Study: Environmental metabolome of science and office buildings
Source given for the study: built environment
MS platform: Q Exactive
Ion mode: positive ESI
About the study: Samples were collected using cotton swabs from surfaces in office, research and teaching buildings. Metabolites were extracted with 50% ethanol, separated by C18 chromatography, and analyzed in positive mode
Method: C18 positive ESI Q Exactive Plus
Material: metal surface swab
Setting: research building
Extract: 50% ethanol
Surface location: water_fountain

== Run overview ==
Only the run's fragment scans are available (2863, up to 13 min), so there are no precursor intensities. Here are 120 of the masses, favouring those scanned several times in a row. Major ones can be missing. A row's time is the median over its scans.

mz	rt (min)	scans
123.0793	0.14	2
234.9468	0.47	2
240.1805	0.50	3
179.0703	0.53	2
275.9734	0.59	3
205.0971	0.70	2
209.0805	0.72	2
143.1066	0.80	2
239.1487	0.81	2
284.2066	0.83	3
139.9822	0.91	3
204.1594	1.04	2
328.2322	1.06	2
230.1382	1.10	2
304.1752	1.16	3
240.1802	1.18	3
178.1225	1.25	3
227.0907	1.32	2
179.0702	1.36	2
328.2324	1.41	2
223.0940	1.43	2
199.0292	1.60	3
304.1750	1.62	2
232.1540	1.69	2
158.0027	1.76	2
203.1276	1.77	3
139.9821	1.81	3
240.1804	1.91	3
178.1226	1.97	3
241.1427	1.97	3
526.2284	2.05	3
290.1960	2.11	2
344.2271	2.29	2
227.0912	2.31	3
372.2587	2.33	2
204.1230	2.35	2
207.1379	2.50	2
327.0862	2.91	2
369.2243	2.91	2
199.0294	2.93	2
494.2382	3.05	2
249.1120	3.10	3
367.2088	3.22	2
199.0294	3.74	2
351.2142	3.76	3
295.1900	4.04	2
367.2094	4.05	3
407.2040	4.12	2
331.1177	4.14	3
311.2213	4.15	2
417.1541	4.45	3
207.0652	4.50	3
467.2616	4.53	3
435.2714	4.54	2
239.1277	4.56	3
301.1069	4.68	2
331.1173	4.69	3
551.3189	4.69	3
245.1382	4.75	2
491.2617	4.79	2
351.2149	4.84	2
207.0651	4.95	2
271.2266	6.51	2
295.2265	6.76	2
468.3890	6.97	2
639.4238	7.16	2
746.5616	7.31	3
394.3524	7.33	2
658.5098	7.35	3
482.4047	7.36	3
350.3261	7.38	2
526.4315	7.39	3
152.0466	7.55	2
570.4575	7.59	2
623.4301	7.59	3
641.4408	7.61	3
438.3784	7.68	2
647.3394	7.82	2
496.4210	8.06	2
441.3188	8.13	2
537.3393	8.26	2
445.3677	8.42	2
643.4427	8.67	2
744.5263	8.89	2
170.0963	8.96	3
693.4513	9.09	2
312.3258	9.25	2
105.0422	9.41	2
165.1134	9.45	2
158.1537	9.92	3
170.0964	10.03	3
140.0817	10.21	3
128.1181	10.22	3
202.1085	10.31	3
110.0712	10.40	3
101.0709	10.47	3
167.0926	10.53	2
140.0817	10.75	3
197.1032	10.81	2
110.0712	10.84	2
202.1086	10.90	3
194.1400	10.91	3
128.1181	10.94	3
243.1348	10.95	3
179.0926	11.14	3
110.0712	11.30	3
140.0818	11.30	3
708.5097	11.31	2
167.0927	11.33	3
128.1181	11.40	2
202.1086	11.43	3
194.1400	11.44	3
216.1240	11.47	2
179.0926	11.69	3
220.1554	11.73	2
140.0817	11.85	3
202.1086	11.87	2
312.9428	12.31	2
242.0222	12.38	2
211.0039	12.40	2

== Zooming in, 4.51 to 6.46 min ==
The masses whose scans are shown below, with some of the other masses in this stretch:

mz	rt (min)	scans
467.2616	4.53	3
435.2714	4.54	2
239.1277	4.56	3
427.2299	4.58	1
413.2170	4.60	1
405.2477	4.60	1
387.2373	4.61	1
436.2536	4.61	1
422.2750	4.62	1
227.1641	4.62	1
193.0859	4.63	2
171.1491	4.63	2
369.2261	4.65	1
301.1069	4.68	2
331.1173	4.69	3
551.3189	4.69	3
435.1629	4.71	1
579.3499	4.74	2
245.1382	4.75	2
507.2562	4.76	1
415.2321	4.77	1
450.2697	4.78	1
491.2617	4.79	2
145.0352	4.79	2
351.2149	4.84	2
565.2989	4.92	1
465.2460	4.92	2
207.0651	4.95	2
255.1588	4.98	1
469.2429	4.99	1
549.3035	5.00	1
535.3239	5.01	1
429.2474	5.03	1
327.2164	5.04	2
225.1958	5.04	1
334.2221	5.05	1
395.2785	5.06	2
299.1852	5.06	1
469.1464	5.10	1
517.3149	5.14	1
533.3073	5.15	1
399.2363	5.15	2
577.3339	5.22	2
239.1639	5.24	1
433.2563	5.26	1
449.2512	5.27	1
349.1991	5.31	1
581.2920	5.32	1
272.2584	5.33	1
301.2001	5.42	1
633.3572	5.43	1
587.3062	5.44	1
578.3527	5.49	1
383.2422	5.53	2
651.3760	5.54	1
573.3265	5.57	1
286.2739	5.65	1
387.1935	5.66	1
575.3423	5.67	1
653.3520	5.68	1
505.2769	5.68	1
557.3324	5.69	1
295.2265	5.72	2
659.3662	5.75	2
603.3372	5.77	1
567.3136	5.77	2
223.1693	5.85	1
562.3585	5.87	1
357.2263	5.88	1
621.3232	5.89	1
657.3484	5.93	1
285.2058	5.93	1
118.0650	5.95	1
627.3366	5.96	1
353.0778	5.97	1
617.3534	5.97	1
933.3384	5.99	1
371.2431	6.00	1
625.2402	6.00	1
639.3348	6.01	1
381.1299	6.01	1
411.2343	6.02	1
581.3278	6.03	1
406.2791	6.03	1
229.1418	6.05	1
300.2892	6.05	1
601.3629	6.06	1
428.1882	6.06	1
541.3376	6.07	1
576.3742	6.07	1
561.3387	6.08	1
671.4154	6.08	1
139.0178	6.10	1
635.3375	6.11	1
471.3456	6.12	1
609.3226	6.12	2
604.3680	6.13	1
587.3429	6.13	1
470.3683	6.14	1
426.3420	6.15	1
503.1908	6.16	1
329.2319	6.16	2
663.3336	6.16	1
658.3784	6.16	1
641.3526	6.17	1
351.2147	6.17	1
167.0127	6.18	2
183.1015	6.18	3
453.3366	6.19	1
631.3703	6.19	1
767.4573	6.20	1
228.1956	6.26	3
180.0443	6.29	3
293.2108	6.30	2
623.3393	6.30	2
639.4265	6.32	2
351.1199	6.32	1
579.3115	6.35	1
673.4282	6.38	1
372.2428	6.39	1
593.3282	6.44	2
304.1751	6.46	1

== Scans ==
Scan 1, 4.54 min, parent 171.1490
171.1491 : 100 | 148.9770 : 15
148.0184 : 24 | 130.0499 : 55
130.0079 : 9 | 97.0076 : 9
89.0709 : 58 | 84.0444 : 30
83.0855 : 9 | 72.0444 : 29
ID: Ion formula probably C9H19N2O+. Estimated probability 0.66.
Chance of each structure for C9H18N2O [M+H]+: 3-Cyclohexyl-1,1-dimethylurea, CN(C)C(=O)NC1CCCCC1: 39%; not listed: 61%

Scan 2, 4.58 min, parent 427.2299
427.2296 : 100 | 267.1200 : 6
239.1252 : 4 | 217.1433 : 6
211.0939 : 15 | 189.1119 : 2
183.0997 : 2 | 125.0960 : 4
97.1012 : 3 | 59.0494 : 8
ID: Ion formula probably C20H36NaO8+.

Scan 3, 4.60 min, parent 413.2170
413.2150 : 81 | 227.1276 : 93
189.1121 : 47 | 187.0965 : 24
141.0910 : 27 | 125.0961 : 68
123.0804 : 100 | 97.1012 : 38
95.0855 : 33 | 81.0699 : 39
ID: Ion formula probably C21H33O8+. This ion alone may not settle the call. Estimated probability 0.88.

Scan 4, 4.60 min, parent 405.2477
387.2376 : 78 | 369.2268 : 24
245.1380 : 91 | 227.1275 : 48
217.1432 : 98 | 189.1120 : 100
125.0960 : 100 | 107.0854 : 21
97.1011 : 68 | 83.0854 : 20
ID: Losses from the precursor: H2O to 387.2376, 2 H2O to 369.2268. Ion formula probably C20H37O8+.

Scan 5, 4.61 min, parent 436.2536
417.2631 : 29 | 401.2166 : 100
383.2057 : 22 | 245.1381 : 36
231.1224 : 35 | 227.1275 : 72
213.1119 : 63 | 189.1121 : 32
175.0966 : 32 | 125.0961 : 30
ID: Losses from the precursor: H2O + NH3 to 401.2166. Ion formula probably C20H38NO9+.

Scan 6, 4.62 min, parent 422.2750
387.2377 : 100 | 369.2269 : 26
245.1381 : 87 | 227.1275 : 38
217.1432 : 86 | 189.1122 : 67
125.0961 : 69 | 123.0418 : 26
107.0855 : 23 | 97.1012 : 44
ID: Losses from the precursor: H2O + NH3 to 387.2377. Ion formula probably C20H40NO8+.

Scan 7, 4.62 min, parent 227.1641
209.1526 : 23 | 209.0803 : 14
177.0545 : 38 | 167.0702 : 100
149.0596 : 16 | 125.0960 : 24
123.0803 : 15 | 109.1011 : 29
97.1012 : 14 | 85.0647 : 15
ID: Losses from the precursor: H2O to 209.1526. Fragments: 209.1526 C13H21O2+, 109.1011 C8H13+. C13H23O3+; most likely C13H22O3 as [M+H]+. No structure assigned. Estimated probability 0.94.

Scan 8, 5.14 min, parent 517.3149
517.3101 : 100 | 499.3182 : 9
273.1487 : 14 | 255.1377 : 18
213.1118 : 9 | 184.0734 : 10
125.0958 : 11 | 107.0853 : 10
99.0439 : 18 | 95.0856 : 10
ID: Low-mass fragments fit 107.0853 C8H11+, 99.0439 C5H7O2+, 95.0856 C7H11+. Candidate ion formulas, none certain: C30H45O7+, score 0.69. If right, neutral C30H44O7, [M+H]+.

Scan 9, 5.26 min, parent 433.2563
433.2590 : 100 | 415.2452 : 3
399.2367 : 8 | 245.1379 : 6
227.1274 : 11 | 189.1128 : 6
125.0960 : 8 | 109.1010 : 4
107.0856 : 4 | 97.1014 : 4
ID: Losses from the precursor: H2O to 415.2452. Low-mass fragments fit 109.1010 C8H13+, 107.0856 C8H11+, 97.1014 C7H13+.

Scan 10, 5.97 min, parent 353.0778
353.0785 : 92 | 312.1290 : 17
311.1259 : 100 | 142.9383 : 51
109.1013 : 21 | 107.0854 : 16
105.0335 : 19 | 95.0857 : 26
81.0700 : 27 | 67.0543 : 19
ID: C18H18KO5+; most likely C18H18O5 as [M+K]+. No structure assigned. A better scan would help confirm this. Estimated probability 0.72.

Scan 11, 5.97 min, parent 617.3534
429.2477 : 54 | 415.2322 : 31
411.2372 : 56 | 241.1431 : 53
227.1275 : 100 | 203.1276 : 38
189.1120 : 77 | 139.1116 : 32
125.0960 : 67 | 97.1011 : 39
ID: Peaks explained: 429.2477 C22H37O8+, 411.2372 C22H35O7+, 227.1275 C12H19O4+, 189.1120 C9H17O4+. Ion formula probably C31H53O12+.

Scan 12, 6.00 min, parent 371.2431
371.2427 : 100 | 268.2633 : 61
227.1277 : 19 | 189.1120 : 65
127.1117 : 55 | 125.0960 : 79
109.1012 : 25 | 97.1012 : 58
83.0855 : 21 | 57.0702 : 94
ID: Ion formula probably C20H35O6+. Estimated probability 0.88.

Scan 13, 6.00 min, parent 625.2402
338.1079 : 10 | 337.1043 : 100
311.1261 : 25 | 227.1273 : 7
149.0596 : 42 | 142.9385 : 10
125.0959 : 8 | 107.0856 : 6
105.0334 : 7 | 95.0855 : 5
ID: Low-mass fragments fit 107.0856 C8H11+, 95.0855 C7H11+. Candidate ion formulas, none certain: C35H38NaO9+, score 0.22.

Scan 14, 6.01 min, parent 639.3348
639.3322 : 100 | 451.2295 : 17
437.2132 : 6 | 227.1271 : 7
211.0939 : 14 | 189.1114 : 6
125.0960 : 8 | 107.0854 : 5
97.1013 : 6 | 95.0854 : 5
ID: Ion formula probably C31H52NaO12+.

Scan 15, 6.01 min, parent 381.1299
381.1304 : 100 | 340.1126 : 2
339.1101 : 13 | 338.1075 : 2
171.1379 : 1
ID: The ion is C20H22NaO6+. This ion alone may not settle the call.

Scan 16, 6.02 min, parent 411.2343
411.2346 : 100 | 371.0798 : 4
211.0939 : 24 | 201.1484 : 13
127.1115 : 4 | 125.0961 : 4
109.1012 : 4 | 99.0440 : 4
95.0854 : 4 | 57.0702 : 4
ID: Ion formula probably C20H36NaO7+.

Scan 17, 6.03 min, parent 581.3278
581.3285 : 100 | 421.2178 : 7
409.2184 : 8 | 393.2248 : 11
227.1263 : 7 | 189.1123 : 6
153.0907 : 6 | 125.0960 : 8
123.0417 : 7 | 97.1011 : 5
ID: Ion formula probably C29H50NaO10+.

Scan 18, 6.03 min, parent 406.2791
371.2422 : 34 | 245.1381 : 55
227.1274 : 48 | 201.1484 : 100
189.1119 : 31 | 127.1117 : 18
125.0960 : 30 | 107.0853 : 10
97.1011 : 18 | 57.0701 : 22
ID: Losses from the precursor: H2O + NH3 to 371.2422. Fragment formulas: 371.2422 C20H35O6+, 245.1381 C12H21O5+, 201.1484 C11H21O3+, 189.1119 C9H17O4+, 127.1117 C8H15O+, 57.0701 C4H9+. Ion formula probably C20H40NO7+.

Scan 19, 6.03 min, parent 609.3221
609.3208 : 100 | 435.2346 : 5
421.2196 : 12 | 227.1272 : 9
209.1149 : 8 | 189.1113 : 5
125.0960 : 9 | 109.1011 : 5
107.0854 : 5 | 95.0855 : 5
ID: C30H50NaO11+; most likely C30H50O11 as [M+Na]+. No structure assigned. This ion alone may not settle the call. Estimated probability 0.84.

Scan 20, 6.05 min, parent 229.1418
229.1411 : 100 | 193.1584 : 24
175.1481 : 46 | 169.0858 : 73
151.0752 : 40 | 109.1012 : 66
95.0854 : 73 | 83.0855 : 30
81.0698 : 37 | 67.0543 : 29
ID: Ion formula probably C10H22NaO4+. The call may need more than this one scan. Estimated probability 0.52.

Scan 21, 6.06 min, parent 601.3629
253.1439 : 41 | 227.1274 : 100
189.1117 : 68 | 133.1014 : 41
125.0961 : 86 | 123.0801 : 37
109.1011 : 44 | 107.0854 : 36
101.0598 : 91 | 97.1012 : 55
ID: Low-mass fragments fit 133.1014 C10H13+, 123.0801 C8H11O+, 109.1011 C8H13+, 101.0598 C5H9O2+, 97.1012 C7H13+. Candidate ion formulas, none certain: C37H49N2O5+, score 0.32.

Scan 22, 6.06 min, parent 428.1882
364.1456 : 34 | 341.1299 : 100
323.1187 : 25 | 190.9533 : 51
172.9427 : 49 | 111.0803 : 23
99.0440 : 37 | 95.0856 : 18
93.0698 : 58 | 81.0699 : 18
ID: Low-mass fragments fit 111.0803 C7H11O+, 99.0440 C5H7O2+, 95.0856 C7H11+, 93.0698 C7H9+, 81.0699 C6H9+.

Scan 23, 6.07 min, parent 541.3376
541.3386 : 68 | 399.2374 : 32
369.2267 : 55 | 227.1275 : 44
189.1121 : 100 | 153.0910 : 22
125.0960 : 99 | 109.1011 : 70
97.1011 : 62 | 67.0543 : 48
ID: Ion formula probably C29H49O9+. A better scan would help confirm this. Estimated probability 0.74.

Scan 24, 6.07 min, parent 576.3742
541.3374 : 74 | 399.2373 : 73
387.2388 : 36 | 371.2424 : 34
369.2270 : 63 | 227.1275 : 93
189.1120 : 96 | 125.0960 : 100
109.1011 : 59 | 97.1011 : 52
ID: Losses from the precursor: H2O + NH3 to 541.3374. Ion formula probably C29H54NO10+.

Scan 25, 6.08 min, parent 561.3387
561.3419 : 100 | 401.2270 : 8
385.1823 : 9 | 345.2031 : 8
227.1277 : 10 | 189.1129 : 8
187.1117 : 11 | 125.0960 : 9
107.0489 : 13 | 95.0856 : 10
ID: C30H50NaO8+; most likely C30H50O8 as [M+Na]+. No structure assigned. A better scan would help confirm this. Estimated probability 0.83.

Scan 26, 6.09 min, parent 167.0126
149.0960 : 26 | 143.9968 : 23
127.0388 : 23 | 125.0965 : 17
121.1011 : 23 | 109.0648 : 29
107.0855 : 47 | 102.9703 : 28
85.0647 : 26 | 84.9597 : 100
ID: Probably not a sample metabolite as such: calcium adduct ion, CaC5H7N2O2+. Estimated probability 0.54.

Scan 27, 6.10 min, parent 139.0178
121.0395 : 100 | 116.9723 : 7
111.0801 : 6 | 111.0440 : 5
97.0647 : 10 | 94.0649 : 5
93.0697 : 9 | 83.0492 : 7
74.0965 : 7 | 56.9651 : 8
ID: No annotation.

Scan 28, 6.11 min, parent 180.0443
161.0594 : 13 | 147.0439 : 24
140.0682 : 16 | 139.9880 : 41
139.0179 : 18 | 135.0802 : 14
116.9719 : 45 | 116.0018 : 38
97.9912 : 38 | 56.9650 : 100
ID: Unknown.

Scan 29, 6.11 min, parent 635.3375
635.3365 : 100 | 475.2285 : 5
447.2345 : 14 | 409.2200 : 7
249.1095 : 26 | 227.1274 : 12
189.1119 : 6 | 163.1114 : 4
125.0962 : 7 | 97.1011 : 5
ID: Ion formula probably C32H52NaO11+. This ion alone may not settle the call. Estimated probability 0.71.

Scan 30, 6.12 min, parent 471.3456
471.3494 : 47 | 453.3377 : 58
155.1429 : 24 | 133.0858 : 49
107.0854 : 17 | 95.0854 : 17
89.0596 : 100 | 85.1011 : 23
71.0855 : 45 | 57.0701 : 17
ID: Ion formula probably C30H47O4+. Estimated probability 0.56.

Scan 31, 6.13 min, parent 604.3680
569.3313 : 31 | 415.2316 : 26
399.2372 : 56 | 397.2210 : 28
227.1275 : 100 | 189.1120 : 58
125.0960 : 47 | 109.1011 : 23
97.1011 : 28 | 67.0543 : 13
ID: Comes out with scan 19, and together they fit one molecule, C30H50O11, as [M+Na]+ there and [M+NH4]+ here. The ion is then C30H54NO11+.

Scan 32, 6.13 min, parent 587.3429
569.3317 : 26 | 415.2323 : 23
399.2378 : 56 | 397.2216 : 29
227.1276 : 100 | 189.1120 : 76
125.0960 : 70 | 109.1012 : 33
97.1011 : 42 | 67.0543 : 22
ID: Elutes with scan 19, and the two masses fit one molecule, C30H50O11, as [M+Na]+ there and [M+H]+ here. The ion is then C30H51O11+.

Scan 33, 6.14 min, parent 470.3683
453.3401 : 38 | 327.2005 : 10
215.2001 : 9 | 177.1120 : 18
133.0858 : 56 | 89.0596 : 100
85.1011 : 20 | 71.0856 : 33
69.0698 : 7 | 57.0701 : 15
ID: Fragments: 453.3401 C23H49O8+, 177.1120 C8H17O4+, 133.0858 C6H13O3+, 89.0596 C4H9O2+, 85.1011 C6H13+, 71.0856 C5H11+. Tentatively CCCCCCCCCOCCOCCOCCOCCOCCOCCOCCO or a related isomer (C23H48O8, [M+NH4]+). Estimated probability 0.52. Class: Organooxygen compounds.
Chance of each structure for C23H48O8 [M+NH4]+: CCCCCCCCCOCCOCCOCCOCCOCCOCCOCCO: 39%; not listed: 61%

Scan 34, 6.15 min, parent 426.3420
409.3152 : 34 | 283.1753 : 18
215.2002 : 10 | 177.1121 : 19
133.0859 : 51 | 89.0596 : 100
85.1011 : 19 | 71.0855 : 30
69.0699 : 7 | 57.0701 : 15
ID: Losses from the precursor: NH3 to 409.3152. [M+NH4]+ of C21H44O7; best candidate, uncertain: CCCCCCCCCOCCOCCOCCOCCOCCOCCO. Estimated probability 0.61. Class: Organooxygen compounds.
Chance of each structure for C21H44O7 [M+NH4]+: CCCCCCCCCOCCOCCOCCOCCOCCOCCO: 61%; not listed: 39%

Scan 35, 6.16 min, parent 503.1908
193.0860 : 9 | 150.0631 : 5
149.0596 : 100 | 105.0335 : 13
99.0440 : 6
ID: C26H31O10+; most likely C26H30O10 as [M+H]+. No structure assigned. Estimated probability 0.80.
Chance of each structure for C26H30O10 [M+H]+: O=C(CCC(=O)OCCOCCOC(=O)c1ccccc1)OCCOCCOC(=O)c1ccccc1 (in silico): 16%; not listed: 84%

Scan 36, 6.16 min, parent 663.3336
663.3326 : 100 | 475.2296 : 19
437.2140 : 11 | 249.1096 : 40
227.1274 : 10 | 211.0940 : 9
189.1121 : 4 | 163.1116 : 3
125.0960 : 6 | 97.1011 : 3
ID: C33H52NaO12+; most likely C33H52O12 as [M+Na]+. No structure assigned. This ion alone may not settle the call. Estimated probability 0.74.

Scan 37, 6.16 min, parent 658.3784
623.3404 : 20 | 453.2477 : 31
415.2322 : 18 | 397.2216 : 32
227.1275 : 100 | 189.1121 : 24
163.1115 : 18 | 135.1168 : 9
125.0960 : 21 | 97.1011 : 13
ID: Appears at about the same time as scan 36, and together they fit one molecule, C33H52O12, as [M+Na]+ there and [M+NH4]+ here. So this ion is probably C33H56NO12+.

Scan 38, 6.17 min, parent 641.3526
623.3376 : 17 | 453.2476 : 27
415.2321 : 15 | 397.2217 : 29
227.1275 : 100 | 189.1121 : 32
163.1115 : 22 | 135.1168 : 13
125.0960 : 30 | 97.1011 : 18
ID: Appears at about the same time as scan 36, and the two masses fit one molecule, C33H52O12, as [M+Na]+ there and [M+H]+ here. Without that clue: Ion formula probably C31H54NaO12+. This ion alone may not settle the call. Estimated probability 0.58.

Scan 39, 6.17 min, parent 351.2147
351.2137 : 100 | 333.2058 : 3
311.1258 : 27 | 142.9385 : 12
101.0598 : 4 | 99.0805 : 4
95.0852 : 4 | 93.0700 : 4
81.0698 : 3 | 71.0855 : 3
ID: Assigned product ions: 101.0598 C5H9O2+, 99.0805 C6H11O+, 95.0852 C7H11+. C18H32NaO5+; most likely C18H32O5 as [M+Na]+. No structure assigned.

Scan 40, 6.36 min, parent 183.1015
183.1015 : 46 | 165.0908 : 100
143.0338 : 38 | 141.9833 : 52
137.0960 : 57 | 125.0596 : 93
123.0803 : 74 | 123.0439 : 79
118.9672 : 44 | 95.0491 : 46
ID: Fragment formulas: 165.0908 C10H13O2+, 125.0596 C7H9O2+, 123.0803 C8H11O+, 123.0439 C7H7O2+. The ion is C10H15O3+. Estimated probability 1.00.

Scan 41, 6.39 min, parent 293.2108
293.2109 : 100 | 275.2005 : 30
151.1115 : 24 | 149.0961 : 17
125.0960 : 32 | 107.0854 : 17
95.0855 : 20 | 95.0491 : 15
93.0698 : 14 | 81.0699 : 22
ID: Peaks explained: 275.2005 C18H27O2+, 151.1115 C10H15O+, 81.0699 C6H9+. The ion is C18H29O3+. Estimated probability 1.00. Class: Fatty Acyls.

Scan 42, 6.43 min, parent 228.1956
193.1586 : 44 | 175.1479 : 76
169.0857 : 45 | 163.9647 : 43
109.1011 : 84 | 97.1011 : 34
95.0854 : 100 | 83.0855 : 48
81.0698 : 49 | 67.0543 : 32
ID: The ion is C13H26NO2+. Estimated probability 1.00. Class: Fatty Acyls.

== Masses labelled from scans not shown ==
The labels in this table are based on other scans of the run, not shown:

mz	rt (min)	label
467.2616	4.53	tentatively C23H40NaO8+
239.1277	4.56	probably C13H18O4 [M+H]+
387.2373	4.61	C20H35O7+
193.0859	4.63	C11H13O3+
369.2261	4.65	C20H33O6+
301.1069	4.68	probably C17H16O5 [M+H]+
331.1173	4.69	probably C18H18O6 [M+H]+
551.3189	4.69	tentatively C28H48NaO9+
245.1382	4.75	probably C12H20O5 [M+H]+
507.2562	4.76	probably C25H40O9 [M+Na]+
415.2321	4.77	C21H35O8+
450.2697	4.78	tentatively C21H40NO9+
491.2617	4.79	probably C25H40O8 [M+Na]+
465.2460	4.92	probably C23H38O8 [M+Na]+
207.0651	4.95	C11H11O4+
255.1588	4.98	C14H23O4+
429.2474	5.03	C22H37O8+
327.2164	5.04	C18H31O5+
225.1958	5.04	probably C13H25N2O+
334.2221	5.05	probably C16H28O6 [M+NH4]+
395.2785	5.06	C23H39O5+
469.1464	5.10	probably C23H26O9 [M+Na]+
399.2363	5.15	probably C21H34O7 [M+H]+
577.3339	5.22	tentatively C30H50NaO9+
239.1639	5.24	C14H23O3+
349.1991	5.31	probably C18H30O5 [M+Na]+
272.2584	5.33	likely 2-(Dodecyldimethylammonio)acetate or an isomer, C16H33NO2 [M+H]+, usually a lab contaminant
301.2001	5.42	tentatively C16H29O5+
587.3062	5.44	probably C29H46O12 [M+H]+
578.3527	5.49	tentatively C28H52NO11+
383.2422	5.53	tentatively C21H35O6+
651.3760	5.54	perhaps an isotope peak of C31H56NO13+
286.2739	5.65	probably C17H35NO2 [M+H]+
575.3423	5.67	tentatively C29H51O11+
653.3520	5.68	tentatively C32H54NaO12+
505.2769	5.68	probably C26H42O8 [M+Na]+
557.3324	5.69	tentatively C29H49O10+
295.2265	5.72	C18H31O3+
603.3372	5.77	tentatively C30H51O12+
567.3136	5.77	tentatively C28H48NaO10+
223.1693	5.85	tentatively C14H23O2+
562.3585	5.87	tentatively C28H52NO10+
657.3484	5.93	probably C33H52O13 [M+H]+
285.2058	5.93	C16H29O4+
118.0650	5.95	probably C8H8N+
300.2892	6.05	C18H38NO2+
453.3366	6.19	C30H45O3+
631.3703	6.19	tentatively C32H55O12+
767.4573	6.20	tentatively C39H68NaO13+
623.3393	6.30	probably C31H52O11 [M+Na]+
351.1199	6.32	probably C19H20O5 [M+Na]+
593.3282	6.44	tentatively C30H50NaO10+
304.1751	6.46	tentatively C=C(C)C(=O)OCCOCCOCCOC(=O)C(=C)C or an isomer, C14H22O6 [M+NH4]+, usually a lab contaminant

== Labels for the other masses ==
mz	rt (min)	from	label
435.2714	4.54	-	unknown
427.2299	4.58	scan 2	tentatively C20H36NaO8+
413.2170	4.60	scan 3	tentatively C21H33O8+
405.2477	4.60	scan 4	tentatively C20H37O8+
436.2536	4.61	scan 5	tentatively C20H38NO9+
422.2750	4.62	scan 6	tentatively C20H40NO8+
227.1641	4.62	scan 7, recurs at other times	probably C13H22O3 [M+H]+ (perhaps background, or a peak's tail)
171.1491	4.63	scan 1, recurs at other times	tentatively C9H19N2O+ (perhaps background, or a peak's tail)
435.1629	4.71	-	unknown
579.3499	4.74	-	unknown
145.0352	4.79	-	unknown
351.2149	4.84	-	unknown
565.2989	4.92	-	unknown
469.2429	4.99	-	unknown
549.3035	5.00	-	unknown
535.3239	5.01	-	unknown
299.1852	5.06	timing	probably [M+H-H2O]+ of the molecule that gives 334.2221 (C16H28O6)
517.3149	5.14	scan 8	unknown
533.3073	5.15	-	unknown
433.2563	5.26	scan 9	unknown
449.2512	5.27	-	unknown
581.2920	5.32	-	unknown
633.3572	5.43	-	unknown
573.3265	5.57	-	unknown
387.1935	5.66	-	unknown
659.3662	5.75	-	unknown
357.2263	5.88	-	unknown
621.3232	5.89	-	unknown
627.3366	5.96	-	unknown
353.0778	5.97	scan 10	probably C18H18O5 [M+K]+
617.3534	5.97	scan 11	tentatively C31H53O12+
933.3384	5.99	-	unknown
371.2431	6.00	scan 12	tentatively C20H35O6+
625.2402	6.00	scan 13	unknown
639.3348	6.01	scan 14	tentatively C31H52NaO12+
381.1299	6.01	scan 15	probably C20H22NaO6+
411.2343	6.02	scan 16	tentatively C20H36NaO7+
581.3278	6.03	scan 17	tentatively C29H50NaO10+
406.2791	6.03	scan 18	tentatively C20H40NO7+
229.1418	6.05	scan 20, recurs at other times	tentatively C10H22NaO4+ (perhaps background, or a peak's tail)
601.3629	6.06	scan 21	unknown
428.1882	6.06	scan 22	unknown
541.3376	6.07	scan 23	tentatively C29H49O9+
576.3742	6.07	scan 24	tentatively C29H54NO10+
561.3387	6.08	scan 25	probably C30H50O8 [M+Na]+
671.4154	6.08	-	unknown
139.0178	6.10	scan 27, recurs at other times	unknown (perhaps background, or a peak's tail)
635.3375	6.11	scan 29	tentatively C32H52NaO11+
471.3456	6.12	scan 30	tentatively C30H47O4+
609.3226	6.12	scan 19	probably C30H50O11 [M+Na]+
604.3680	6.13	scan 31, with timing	probably [M+NH4]+ of the molecule that gives 609.3226 (C30H50O11)
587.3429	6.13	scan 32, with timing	probably [M+H]+ of the molecule that gives 609.3226 (C30H50O11)
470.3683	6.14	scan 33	tentatively CCCCCCCCCOCCOCCOCCOCCOCCOCCOCCO or an isomer, C23H48O8 [M+NH4]+, usually a lab contaminant
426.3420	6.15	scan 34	tentatively CCCCCCCCCOCCOCCOCCOCCOCCOCCO, C21H44O7 [M+NH4]+, usually a lab contaminant
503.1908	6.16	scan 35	probably C26H30O10 [M+H]+
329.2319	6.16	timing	probably [M+H]+ of the molecule that gives 351.2147 (C18H32O5)
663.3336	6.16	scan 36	probably C33H52O12 [M+Na]+
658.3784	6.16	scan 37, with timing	probably [M+NH4]+ of the molecule that gives 663.3336 (C33H52O12)
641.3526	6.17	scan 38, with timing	tentatively C31H54NaO12+, though it may just be [M+H]+ of the molecule that gives 663.3336 (C33H52O12)
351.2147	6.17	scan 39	probably C18H32O5 [M+Na]+
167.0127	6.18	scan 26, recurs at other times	probably a calcium adduct ion (perhaps background, or a peak's tail)
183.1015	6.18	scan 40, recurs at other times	C10H15O3+ (perhaps background, or a peak's tail)
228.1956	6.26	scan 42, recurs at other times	C13H26NO2+ (perhaps background, or a peak's tail)
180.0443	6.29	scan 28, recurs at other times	unknown (perhaps background, or a peak's tail)
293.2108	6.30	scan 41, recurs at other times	C18H29O3+ (perhaps background, or a peak's tail)
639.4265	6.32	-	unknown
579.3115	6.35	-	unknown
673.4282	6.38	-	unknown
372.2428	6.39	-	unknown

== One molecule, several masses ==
- At 5.05 min, 2 masses probably come from one molecule, C16H28O6: 334.2221 [M+NH4]+ and 299.1852 [M+H-H2O]+.
- At 6.12 min, 3 masses probably come from one molecule, C30H50O11: 609.3226 [M+Na]+, 587.3429 [M+H]+ and 604.3680 [M+NH4]+.
- At 6.16 min, 2 masses probably come from one molecule, C33H52O12: 663.3336 [M+Na]+ and 658.3784 [M+NH4]+.
- At 6.17 min, 2 masses probably come from one molecule, C18H32O5: 351.2147 [M+Na]+ and 329.2319 [M+H]+.